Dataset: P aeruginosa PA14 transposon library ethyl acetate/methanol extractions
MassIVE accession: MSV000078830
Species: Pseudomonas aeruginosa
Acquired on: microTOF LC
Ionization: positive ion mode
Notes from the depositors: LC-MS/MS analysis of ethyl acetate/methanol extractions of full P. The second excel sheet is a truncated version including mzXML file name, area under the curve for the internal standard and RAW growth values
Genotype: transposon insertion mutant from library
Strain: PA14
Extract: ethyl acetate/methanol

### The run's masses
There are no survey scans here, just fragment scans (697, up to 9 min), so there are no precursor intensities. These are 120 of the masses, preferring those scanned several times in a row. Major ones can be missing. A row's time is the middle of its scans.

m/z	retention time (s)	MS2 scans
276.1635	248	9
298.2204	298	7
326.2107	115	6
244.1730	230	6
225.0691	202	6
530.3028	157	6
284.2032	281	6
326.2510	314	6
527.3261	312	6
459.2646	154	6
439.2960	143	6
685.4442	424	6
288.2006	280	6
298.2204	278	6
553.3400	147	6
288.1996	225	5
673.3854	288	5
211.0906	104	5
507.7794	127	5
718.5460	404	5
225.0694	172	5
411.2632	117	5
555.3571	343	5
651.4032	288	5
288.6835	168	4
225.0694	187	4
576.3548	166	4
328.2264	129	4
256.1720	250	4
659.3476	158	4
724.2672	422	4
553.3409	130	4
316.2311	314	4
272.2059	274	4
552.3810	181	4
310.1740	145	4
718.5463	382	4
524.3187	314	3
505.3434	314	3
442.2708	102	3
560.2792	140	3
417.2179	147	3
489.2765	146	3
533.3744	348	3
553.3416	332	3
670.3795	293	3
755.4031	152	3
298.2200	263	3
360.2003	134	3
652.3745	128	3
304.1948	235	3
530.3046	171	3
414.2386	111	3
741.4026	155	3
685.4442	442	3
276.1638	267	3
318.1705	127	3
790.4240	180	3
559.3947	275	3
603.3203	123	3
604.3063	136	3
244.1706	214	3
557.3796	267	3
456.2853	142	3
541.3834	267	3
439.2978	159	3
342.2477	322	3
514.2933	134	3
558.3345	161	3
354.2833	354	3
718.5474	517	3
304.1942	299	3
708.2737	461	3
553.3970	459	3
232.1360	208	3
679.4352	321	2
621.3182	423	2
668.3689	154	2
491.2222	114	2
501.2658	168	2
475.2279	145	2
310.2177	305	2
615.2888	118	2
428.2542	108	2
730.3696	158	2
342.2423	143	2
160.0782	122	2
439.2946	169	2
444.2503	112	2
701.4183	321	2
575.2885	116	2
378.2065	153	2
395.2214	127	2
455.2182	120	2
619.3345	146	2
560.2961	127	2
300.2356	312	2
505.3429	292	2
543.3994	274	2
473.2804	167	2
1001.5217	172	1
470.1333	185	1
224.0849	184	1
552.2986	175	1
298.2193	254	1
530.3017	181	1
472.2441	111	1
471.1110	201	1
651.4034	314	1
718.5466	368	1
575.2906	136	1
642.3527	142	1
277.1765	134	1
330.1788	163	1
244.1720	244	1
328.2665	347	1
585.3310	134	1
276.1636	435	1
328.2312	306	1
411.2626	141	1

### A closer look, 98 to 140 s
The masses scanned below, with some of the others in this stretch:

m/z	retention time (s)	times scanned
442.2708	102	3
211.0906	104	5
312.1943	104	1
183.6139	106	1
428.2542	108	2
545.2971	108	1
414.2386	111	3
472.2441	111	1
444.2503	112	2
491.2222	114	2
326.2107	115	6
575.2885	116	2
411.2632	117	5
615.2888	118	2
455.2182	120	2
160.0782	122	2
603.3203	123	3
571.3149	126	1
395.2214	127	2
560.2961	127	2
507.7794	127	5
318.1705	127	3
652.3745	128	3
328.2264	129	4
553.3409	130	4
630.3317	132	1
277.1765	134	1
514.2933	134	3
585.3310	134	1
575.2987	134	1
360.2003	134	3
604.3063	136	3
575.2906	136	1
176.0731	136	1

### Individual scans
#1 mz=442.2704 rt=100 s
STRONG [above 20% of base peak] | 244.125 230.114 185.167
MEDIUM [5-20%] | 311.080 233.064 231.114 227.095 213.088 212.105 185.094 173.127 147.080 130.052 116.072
Likely formula C20H35N5O6 ([M+H]+, ion C20H36N5O6+). (p = 0.79).
Ranked candidates for C20H35N5O6 [M+H]+: CCC(C)C(N)C(=O)NC(C(=O)N1CCCC1C(=O)NC(CC(N)=O)C(=O)O)C(C)C (in silico) 6%; CC(C)CC(N)C(=O)NC(C(=O)N1CCCC1C(=O)NC(CC(N)=O)C(=O)O)C(C)C (in silico) 4%; not listed 90%
Annotated peaks: 244.125 = C5H18N5O6+; 230.114 = C9H16N3O4+; 227.095 = C12H11N4O+; 213.088 = C9H13N2O4+; 185.167 = C10H21N2O+; 147.080 = C10H11O+; 130.052 = C5H8NO3+; 116.072 = C5H10NO2+

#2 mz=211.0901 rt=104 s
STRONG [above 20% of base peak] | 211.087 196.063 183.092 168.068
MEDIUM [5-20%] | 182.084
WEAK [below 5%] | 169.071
Likely Pyocyanin, C[n+]1c2ccccc2nc2c([O-])cccc21 (C13H10N2O, [M+H]+). (p = 0.90). Likely class: Diazanaphthalenes.
Ranked candidates for C13H10N2O [M+H]+: Pyocyanin, C[n+]1c2ccccc2nc2c([O-])cccc21 90%; not listed 10%
Annotated peaks: 211.087 = C13H11N2O+ precursor; 183.092 = C12H11N2+ (CO lost)

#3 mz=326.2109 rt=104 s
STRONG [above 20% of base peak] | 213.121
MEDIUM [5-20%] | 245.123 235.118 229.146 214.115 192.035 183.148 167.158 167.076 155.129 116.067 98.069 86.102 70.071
Likely formula C16H27N3O4 ([M+H]+, ion C16H28N3O4+). A better scan would help confirm this. (p = 0.75).
Ranked candidates for C16H27N3O4 [M+H]+: Ile-Pro-Pro, CCC(C)C(N)C(=O)N1CCCC1C(=O)N1CCCC1C(=O)O 30%; Leu-Pro-Pro, CC(C)CC(N)C(=O)N1CCCC1C(=O)N1CCCC1C(=O)O 29%; not listed 41%
Annotated peaks: 213.121 = C10H17N2O3+; 183.148 = C10H19N2O+; 98.069 = C4H8N3+

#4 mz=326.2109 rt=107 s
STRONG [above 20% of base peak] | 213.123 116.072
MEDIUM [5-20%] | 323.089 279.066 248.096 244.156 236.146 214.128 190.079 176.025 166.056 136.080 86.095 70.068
Tentative composition C16H28N3O4+. (p = 0.56).
Ranked candidates for C16H27N3O4 [M+H]+: Ile-Pro-Pro, CCC(C)C(N)C(=O)N1CCCC1C(=O)N1CCCC1C(=O)O 39%; Leu-Pro-Pro, CC(C)CC(N)C(=O)N1CCCC1C(=O)N1CCCC1C(=O)O 11%; not listed 50%
Annotated peaks: 213.123 = C10H17N2O3+; 116.072 = C5H10NO2+; 86.095 = C5H12N+

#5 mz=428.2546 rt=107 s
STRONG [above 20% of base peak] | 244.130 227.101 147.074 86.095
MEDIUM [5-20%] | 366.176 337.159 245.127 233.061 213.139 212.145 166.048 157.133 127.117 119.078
Likely formula C19H33N5O6 ([M+H]+, ion C19H34N5O6+). (p = 0.85). Likely class: Polypeptides. A better scan would help confirm this.
Ranked candidates for C19H33N5O6 [M+H]+: CCC(C)C(NC(=O)C(C)N)C(=O)N1CCCC1C(=O)NC(CCC(N)=O)C(=O)O (in silico) 11%; CC(C)CC(NC(=O)C(C)N)C(=O)N1CCCC1C(=O)NC(CCC(N)=O)C(=O)O (in silico) 7%; not listed 82%
Annotated peaks: 366.176 = C16H24N5O5+; 245.127 = C9H17N4O4+; 244.130 = C10H18N3O4+; 233.061 = C16H9O2+; 213.139 = C14H17N2+; 212.145 = C15H18N+; 157.133 = C8H17N2O+; 86.095 = C5H12N+

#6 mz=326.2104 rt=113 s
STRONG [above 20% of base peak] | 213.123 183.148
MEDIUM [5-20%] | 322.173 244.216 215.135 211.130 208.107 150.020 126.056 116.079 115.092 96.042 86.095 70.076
Likely formula C16H27N3O4 ([M+H]+, ion C16H28N3O4+). A better scan would help confirm this. (p = 0.73).
Ranked candidates for C16H27N3O4 [M+H]+: Ile-Pro-Pro, CCC(C)C(N)C(=O)N1CCCC1C(=O)N1CCCC1C(=O)O 26%; Leu-Pro-Pro, CC(C)CC(N)C(=O)N1CCCC1C(=O)N1CCCC1C(=O)O 24%; not listed 50%
Annotated peaks: 213.123 = C10H17N2O3+; 208.107 = C10H14N3O2+; 183.148 = C10H19N2O+; 150.020 = C7H4NO3+; 126.056 = C6H8NO2+; 86.095 = C5H12N+

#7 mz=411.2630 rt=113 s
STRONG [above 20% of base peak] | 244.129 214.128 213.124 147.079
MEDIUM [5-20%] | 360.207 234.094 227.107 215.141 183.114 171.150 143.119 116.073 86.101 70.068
[M+H]+ of C20H34N4O5; a weak lead is CC(C)C(N)C(=O)NC(C(=O)N1CCCC1C(=O)N1CCCC1C(=O)O)C(C)C or something close to it. A better scan would help confirm this. (p = 0.63).
Annotated peaks: 244.129 = C10H18N3O4+; 213.124 = C10H17N2O3+; 183.114 = C9H15N2O2+; 171.150 = C9H19N2O+; 143.119 = C7H15N2O+

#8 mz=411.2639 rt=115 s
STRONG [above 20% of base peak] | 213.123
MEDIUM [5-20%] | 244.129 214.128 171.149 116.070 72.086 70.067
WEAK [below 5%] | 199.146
[M+H]+ of C20H34N4O5; probably CC(C)C(N)C(=O)NC(C(=O)N1CCCC1C(=O)N1CCCC1C(=O)O)C(C)C or a near isomer. (p = 0.73).
Annotated peaks: 244.129 = C10H18N3O4+; 213.123 = C10H17N2O3+; 171.149 = C9H19N2O+; 116.070 = C5H10NO2+; 70.067 = C4H8N+

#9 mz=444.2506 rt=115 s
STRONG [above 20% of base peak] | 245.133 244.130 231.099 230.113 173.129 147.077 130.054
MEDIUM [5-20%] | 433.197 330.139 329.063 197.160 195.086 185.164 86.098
Likely formula C19H33N5O7 ([M+H]+, ion C19H34N5O7+). A better scan would help confirm this. (p = 0.76).
Ranked candidates for C19H33N5O7 [M+H]+: CC(C)C(NC(=O)C(N)C(C)O)C(=O)N1CCCC1C(=O)NC(CCC(N)=O)C(=O)O (in silico) 6%; CCC(C)C(NC(=O)C(N)CO)C(=O)N1CCCC1C(=O)NC(CCC(N)=O)C(=O)O (in silico) 4%; not listed 90%
Annotated peaks: 330.139 = C12H20N5O6+; 244.130 = C10H18N3O4+; 230.113 = C9H16N3O4+; 185.164 = C10H21N2O+; 173.129 = C8H17N2O2+; 147.077 = C5H11N2O3+; 86.098 = C5H12N+

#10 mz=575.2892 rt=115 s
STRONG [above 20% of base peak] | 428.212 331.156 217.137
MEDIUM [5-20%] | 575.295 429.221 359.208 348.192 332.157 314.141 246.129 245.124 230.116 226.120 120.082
[M+H]+ of C27H38N6O8; a weak lead is NC(=O)CCC(NC(=O)C1CCCN1C(=O)C1CCCN1C(=O)C(N)Cc1ccccc1)C(=O)NC(CO)C(=O)O or something close to it. (p = 0.63). Likely class: Polypeptides. A better scan would help confirm this.
Annotated peaks: 246.129 = C18H16N+; 245.124 = C9H17N4O4+; 226.120 = C10H16N3O3+; 120.082 = C8H10N+

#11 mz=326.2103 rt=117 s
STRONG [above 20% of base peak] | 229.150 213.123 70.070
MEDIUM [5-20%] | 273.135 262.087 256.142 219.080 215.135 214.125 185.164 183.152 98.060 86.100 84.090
Tentative composition C16H28N3O4+. Much of the strong signal is not assigned to this ion.

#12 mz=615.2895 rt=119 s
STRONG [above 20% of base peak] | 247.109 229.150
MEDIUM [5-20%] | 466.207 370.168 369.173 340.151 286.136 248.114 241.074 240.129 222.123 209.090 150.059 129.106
Tentative composition C26H43N6O9S+. A better scan would help confirm this. (p = 0.74).
Ranked candidates for C26H42N6O9S [M+H]+: CSCCC(NC(=O)C1CCCN1C(=O)C(CCC(=O)O)NC(=O)C(CCCCN)NC(=O)C1CCC(=O)N1)C(=O)O (in silico) 15%; not listed 85%
Annotated peaks: 229.150 = C10H21N4S+; 222.123 = C11H16N3O2+; 150.059 = C5H12NO2S+

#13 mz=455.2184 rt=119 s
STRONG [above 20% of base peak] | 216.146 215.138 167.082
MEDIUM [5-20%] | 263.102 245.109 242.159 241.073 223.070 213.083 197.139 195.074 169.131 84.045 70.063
Likely formula C20H30N4O8 ([M+H]+, ion C20H31N4O8+). A better scan would help confirm this. (p = 0.83).
Ranked candidates for C20H30N4O8 [M+H]+: CC(C)C(NC(=O)C1CCCN1C(=O)C(CCC(=O)O)NC(=O)C1CCC(=O)N1)C(=O)O (in silico) 13%; not listed 87%
Annotated peaks: 215.138 = C10H19N2O3+; 213.083 = C4H13N4O6+; 197.139 = C9H17N4O+; 167.082 = C8H11N2O2+; 84.045 = C4H6NO+; 70.063 = C4H8N+

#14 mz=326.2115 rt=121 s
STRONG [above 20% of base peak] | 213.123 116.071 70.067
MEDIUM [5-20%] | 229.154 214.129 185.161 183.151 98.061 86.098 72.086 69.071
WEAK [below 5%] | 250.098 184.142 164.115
[M+H]+ of C16H27N3O4; a weak lead is Ile-Pro-Pro, CCC(C)C(N)C(=O)N1CCCC1C(=O)N1CCCC1C(=O)O or something close to it. (p = 0.51). Likely class: Polypeptides.
Ranked candidates for C16H27N3O4 [M+H]+: Ile-Pro-Pro, CCC(C)C(N)C(=O)N1CCCC1C(=O)N1CCCC1C(=O)O 32%; Leu-Pro-Pro, CC(C)CC(N)C(=O)N1CCCC1C(=O)N1CCCC1C(=O)O 26%; not listed 42%
Annotated peaks: 229.154 = C11H21N2O3+ (C5H7NO lost); 213.123 = C10H17N2O3+; 183.151 = C10H19N2O+; 116.071 = C5H10NO2+; 98.061 = C5H8NO+; 86.098 = C5H12N+; 69.071 = C5H9+

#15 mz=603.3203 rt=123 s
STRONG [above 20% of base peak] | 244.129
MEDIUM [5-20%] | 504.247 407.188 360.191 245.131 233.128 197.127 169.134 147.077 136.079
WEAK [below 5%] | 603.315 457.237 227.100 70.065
[M+H]+ of C29H42N6O8; probably CC(C)C(N)C(=O)N1CCCC1C(=O)NC(Cc1ccc(O)cc1)C(=O)N1CCCC1C(=O)NC(CCC(N)=O)C(=O)O or a near isomer. (p = 0.76). Likely class: Polypeptides.
Annotated peaks: 603.315 = C29H43N6O8+ precursor; 504.247 = C24H34N5O7+ (C5H9NO lost); 244.129 = C10H18N3O4+; 233.128 = C13H17N2O2+; 169.134 = C9H17N2O+; 147.077 = C5H11N2O3+; 70.065 = C4H8N+

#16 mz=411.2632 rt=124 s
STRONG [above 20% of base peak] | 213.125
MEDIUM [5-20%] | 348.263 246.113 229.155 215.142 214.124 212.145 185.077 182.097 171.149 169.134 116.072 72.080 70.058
Tentative composition C20H35N4O5+. (p = 0.58).
Ranked candidates for C20H34N4O5 [M+H]+: CC(C)C(N)C(=O)NC(C(=O)N1CCCC1C(=O)N1CCCC1C(=O)O)C(C)C 39%; not listed 61%
Annotated peaks: 229.155 = C11H21N2O3+; 214.124 = C14H16NO+; 212.145 = C15H18N+; 182.097 = C13H12N+; 171.149 = C9H19N2O+; 169.134 = C9H17N2O+; 116.072 = C5H10NO2+; 72.080 = C4H10N+

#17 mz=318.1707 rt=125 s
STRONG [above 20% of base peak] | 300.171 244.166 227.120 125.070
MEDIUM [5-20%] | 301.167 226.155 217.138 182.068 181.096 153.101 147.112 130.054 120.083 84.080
Tentative composition C18H24NO4+. A better scan would help confirm this. Much of the strong signal is not assigned to this ion.

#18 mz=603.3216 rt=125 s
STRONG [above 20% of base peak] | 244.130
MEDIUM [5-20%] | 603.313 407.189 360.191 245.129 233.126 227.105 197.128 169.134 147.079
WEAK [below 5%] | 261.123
[M+H]+ of C29H42N6O8; probably CC(C)C(N)C(=O)N1CCCC1C(=O)NC(Cc1ccc(O)cc1)C(=O)N1CCCC1C(=O)NC(CCC(N)=O)C(=O)O or a near isomer. (p = 0.77). Likely class: Polypeptides.
Annotated peaks: 603.313 = C29H43N6O8+ precursor; 261.123 = C14H17N2O3+; 245.129 = C14H17N2O2+; 244.130 = C10H18N3O4+; 197.128 = C10H17N2O2+; 169.134 = C9H17N2O+

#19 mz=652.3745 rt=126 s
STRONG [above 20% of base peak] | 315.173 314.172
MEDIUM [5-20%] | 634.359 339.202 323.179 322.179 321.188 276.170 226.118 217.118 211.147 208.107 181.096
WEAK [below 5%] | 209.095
Likely formula C30H49N7O9 ([M+H]+, ion C30H50N7O9+). (p = 0.89). Likely class: Polypeptides.
Ranked candidates for C30H49N7O9 [M+H]+: CC(C)CC(NC(=O)C1CCCN1C(=O)C(N)CCC(N)=O)C(=O)N1CCCC1C(=O)N1CCCC1C(=O)NC(C(=O)O)C(C)O (in silico) 13%; not listed 87%
Annotated peaks: 634.359 = C30H48N7O8+ (H2O lost); 276.170 = C15H22N3O2+; 226.118 = C10H16N3O3+; 211.147 = C16H19+; 209.095 = C15H13O+; 208.107 = C10H14N3O2+; 181.096 = C9H13N2O2+

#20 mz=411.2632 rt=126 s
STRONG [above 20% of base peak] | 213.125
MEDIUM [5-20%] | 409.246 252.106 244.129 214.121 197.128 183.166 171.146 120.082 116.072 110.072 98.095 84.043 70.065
[M+H]+ of C20H34N4O5; a weak lead is CC(C)C(N)C(=O)NC(C(=O)N1CCCC1C(=O)N1CCCC1C(=O)O)C(C)C or something close to it. (p = 0.60). Likely class: Polypeptides. A better scan would help confirm this.
Annotated peaks: 244.129 = C10H18N3O4+; 197.128 = C10H17N2O2+; 120.082 = C8H10N+; 116.072 = C5H10NO2+; 110.072 = C5H8N3+; 98.095 = C6H12N+; 70.065 = C4H8N+

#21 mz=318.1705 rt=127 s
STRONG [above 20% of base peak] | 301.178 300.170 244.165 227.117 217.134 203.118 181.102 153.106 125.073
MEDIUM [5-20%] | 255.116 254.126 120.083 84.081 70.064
Tentative composition C18H24NO4+. A better scan would help confirm this. Much of the strong signal is not assigned to this ion.

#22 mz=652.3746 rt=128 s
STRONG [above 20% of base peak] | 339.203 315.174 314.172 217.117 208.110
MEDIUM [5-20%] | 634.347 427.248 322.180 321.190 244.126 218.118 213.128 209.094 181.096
Likely formula C30H49N7O9 ([M+H]+, ion C30H50N7O9+). (p = 0.84).
Ranked candidates for C30H49N7O9 [M+H]+: CC(C)CC(NC(=O)C1CCCN1C(=O)C(N)CCC(N)=O)C(=O)N1CCCC1C(=O)N1CCCC1C(=O)NC(C(=O)O)C(C)O (in silico) 13%; not listed 87%
Annotated peaks: 181.096 = C9H13N2O2+

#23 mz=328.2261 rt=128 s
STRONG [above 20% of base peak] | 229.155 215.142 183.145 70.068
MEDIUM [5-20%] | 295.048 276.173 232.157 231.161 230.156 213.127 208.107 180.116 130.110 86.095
[M+H]+ of C16H29N3O4; a weak lead is Ile-Pro-Val, CCC(C)C(N)C(=O)N1CCCC1C(=O)NC(C(=O)O)C(C)C or something close to it. (p = 0.52). Likely class: Carboxylic acids and derivatives.
Annotated peaks: 276.173 = C15H22N3O2+; 229.155 = C11H21N2O3+ (C5H9NO lost); 215.142 = C15H19O+; 213.127 = C15H17O+; 86.095 = C5H12N+

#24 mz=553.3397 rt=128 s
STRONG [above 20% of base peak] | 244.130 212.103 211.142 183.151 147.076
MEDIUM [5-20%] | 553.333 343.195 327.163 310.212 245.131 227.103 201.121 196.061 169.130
[M+H]+ of C26H44N6O7; a weak lead is CC(C)CC(N)C(=O)N1CCCC1C(=O)NC(C(=O)N1CCCC1C(=O)NC(CCC(N)=O)C(=O)O)C(C)C or something close to it. (p = 0.50).
Annotated peaks: 553.333 = C26H45N6O7+ precursor; 244.130 = C10H18N3O4+; 212.103 = C9H14N3O3+; 183.151 = C10H19N2O+; 147.076 = C5H11N2O3+

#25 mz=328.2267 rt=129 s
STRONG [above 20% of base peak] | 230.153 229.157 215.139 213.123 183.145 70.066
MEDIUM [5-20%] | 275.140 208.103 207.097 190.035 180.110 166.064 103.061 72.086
Tentative composition C16H30N3O4+. A better scan would help confirm this. (p = 0.83).
Ranked candidates for C16H29N3O4 [M+H]+: Ile-Pro-Val, CCC(C)C(N)C(=O)N1CCCC1C(=O)NC(C(=O)O)C(C)C 21%; Leu-Pro-Val, CC(C)CC(N)C(=O)N1CCCC1C(=O)NC(C(=O)O)C(C)C 5%; CCC(C)C(NC(=O)C1CCCN1C(=O)C(N)C(C)C)C(=O)O 5%; not listed 69%
Annotated peaks: 230.153 = C15H20NO+; 215.139 = C10H19N2O3+; 213.123 = C10H17N2O3+; 166.064 = C12H8N+; 70.066 = C4H8N+

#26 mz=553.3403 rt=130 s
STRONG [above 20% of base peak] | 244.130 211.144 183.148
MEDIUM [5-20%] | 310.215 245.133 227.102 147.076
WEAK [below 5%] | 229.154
[M+H]+ of C26H44N6O7; a weak lead is CC(C)CC(N)C(=O)N1CCCC1C(=O)NC(C(=O)N1CCCC1C(=O)NC(CCC(N)=O)C(=O)O)C(C)C or something close to it. (p = 0.50).
Annotated peaks: 244.130 = C10H18N3O4+; 229.154 = C11H21N2O3+; 211.144 = C11H19N2O2+; 183.148 = C10H19N2O+; 147.076 = C5H11N2O3+

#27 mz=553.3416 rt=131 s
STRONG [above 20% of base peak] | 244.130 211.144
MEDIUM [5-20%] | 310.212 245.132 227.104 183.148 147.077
[M+H]+ of C26H44N6O7; a weak lead is CC(C)CC(N)C(=O)N1CCCC1C(=O)NC(C(=O)N1CCCC1C(=O)NC(CCC(N)=O)C(=O)O)C(C)C or something close to it. (p = 0.54).
Annotated peaks: 310.212 = C16H28N3O3+; 211.144 = C11H19N2O2+; 147.077 = C5H11N2O3+

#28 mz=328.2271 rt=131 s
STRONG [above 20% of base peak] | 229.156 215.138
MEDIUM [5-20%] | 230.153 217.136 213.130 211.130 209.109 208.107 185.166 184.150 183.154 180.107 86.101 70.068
Tentative composition C16H30N3O4+. A better scan would help confirm this. (p = 0.80).
Ranked candidates for C16H29N3O4 [M+H]+: Diprotin B, CC(C)CC(NC(=O)C1CCCN1C(=O)C(N)C(C)C)C(=O)O 14%; CCC(C)C(NC(=O)C1CCCN1C(=O)C(N)C(C)C)C(=O)O 14%; Ile-Pro-Val, CCC(C)C(N)C(=O)N1CCCC1C(=O)NC(C(=O)O)C(C)C 7%; not listed 65%
Annotated peaks: 230.153 = C15H20NO+; 229.156 = C11H21N2O3+ (C5H9NO lost); 215.138 = C10H19N2O3+; 213.130 = C15H17O+; 185.166 = C10H21N2O+

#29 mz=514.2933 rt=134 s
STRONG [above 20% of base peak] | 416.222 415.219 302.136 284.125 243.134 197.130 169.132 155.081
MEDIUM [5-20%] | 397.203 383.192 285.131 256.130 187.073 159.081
Likely formula C23H39N5O8 ([M+H]+, ion C23H40N5O8+). A better scan would help confirm this. (p = 0.80).
Annotated peaks: 415.219 = C18H31N4O7+ (C5H9NO lost); 302.136 = C12H20N3O6+; 284.125 = C12H18N3O5+; 256.130 = C11H18N3O4+; 243.134 = C11H19N2O4+; 197.130 = C10H17N2O2+; 187.073 = C7H11N2O4+; 169.132 = C9H17N2O+; 159.081 = C11H11O+; 155.081 = C7H11N2O2+

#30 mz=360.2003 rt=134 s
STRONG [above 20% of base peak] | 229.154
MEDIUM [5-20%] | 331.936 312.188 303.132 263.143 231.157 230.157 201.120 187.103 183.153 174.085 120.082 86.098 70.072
Tentative composition C16H30N3O4S+. A better scan would help confirm this. (p = 0.65).
Ranked candidates for C16H29N3O4S [M+H]+: Met-Pro-Ile, CCC(C)C(NC(=O)C1CCCN1C(=O)C(N)CCSC)C(=O)O 11%; Met-Pro-Leu, CSCCC(N)C(=O)N1CCCC1C(=O)NC(CC(C)C)C(=O)O 6%; CSCCC(N)C(=O)N1CCC(C(=O)NC(C(=O)O)C(C)C)CC1 5%; not listed 78%
Annotated peaks: 263.143 = C11H23N2O3S+ (C5H7NO lost); 229.154 = C11H21N2O3+; 120.082 = C8H10N+

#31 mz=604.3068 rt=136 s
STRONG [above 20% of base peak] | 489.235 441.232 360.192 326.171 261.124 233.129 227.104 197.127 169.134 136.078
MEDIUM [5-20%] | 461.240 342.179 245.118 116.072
[M+H]+ of C29H41N5O9; probably beta-casochemotide-1, CC(C)C(NC(=O)C1CCCN1C(=O)C(N)Cc1ccc(O)cc1)C(=O)NC(CCC(=O)O)C(=O)N1CCCC1C(=O)O or a near isomer. (p = 0.74).
Annotated peaks: 489.235 = C24H33N4O7+; 261.124 = C14H17N2O3+; 245.118 = C15H17O3+; 233.129 = C13H17N2O2+; 227.104 = C10H15N2O4+; 197.127 = C10H17N2O2+; 169.134 = C9H17N2O+; 116.072 = C5H10NO2+

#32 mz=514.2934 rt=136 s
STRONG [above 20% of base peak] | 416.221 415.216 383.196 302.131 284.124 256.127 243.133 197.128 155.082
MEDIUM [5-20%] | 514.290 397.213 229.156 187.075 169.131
Likely formula C23H39N5O8 ([M+H]+, ion C23H40N5O8+). A better scan would help confirm this. (p = 0.74).
Annotated peaks: 514.290 = C23H40N5O8+ precursor; 415.216 = C18H31N4O7+ (C5H9NO lost); 284.124 = C12H18N3O5+; 243.133 = C11H19N2O4+; 197.128 = C10H17N2O2+; 187.075 = C12H11O2+; 155.082 = C7H11N2O2+

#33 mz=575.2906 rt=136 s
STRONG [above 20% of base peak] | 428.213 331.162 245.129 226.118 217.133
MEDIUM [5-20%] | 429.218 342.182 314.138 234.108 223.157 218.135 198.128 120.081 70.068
Tentative composition C27H39N6O8+. A better scan would help confirm this. (p = 0.71).
Ranked candidates for C27H38N6O8 [M+H]+: NC(=O)CCC(NC(=O)C1CCCN1C(=O)C1CCCN1C(=O)C(N)Cc1ccccc1)C(=O)NC(CO)C(=O)O 48%; not listed 52%
Annotated peaks: 245.129 = C14H17N2O2+; 234.108 = C8H16N3O5+; 226.118 = C10H16N3O3+; 217.133 = C13H17N2O+; 198.128 = C14H16N+; 120.081 = C8H10N+

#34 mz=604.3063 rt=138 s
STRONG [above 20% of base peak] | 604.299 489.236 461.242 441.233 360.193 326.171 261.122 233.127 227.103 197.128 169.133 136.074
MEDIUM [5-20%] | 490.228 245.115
[M+H]+ of C29H41N5O9; probably beta-casochemotide-1, CC(C)C(NC(=O)C1CCCN1C(=O)C(N)Cc1ccc(O)cc1)C(=O)NC(CCC(=O)O)C(=O)N1CCCC1C(=O)O or a near isomer. (p = 0.73). Likely class: Polypeptides.
Annotated peaks: 604.299 = C29H42N5O9+ precursor; 489.236 = C24H33N4O7+; 227.103 = C10H15N2O4+; 197.128 = C10H17N2O2+; 169.133 = C9H17N2O+

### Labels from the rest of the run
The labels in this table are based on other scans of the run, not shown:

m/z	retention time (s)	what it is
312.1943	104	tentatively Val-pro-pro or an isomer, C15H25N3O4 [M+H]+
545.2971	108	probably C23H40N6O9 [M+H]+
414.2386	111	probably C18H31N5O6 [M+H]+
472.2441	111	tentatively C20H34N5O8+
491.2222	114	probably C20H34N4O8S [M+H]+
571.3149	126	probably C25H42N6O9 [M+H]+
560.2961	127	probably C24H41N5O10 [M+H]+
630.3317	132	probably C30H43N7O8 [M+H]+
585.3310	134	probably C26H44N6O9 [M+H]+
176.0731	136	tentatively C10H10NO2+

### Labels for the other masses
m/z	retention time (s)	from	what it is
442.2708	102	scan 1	probably C20H35N5O6 [M+H]+
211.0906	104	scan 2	likely Pyocyanin, C13H10N2O [M+H]+
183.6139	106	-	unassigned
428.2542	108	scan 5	probably C19H33N5O6 [M+H]+
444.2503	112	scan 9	probably C19H33N5O7 [M+H]+
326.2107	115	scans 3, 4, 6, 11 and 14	tentatively Ile-Pro-Pro or an isomer, C16H27N3O4 [M+H]+
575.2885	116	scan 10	tentatively NC(=O)CCC(NC(=O)C1CCCN1C(=O)C1CCCN1C(=O)C(N)Cc1ccccc1)C(=O)NC(CO)C(=O)O or an isomer, C27H38N6O8 [M+H]+
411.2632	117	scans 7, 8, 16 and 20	likely CC(C)C(N)C(=O)NC(C(=O)N1CCCC1C(=O)N1CCCC1C(=O)O)C(C)C or an isomer, C20H34N4O5 [M+H]+
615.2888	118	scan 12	tentatively C26H43N6O9S+
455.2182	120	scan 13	probably C20H30N4O8 [M+H]+
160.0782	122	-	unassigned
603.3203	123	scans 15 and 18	likely CC(C)C(N)C(=O)N1CCCC1C(=O)NC(Cc1ccc(O)cc1)C(=O)N1CCCC1C(=O)NC(CCC(N)=O)C(=O)O or an isomer, C29H42N6O8 [M+H]+
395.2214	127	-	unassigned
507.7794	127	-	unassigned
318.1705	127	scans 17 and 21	tentatively C18H24NO4+ (the spectrum may be mixed)
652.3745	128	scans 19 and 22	probably C30H49N7O9 [M+H]+
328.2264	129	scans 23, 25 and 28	tentatively Ile-Pro-Val or an isomer, C16H29N3O4 [M+H]+
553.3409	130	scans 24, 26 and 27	tentatively CC(C)CC(N)C(=O)N1CCCC1C(=O)NC(C(=O)N1CCCC1C(=O)NC(CCC(N)=O)C(=O)O)C(C)C or an isomer, C26H44N6O7 [M+H]+
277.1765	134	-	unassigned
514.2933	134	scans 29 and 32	probably C23H39N5O8 [M+H]+
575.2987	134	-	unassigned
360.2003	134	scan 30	tentatively C16H30N3O4S+
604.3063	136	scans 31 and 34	likely beta-casochemotide-1 or an isomer, C29H41N5O9 [M+H]+
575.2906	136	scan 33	tentatively C27H39N6O8+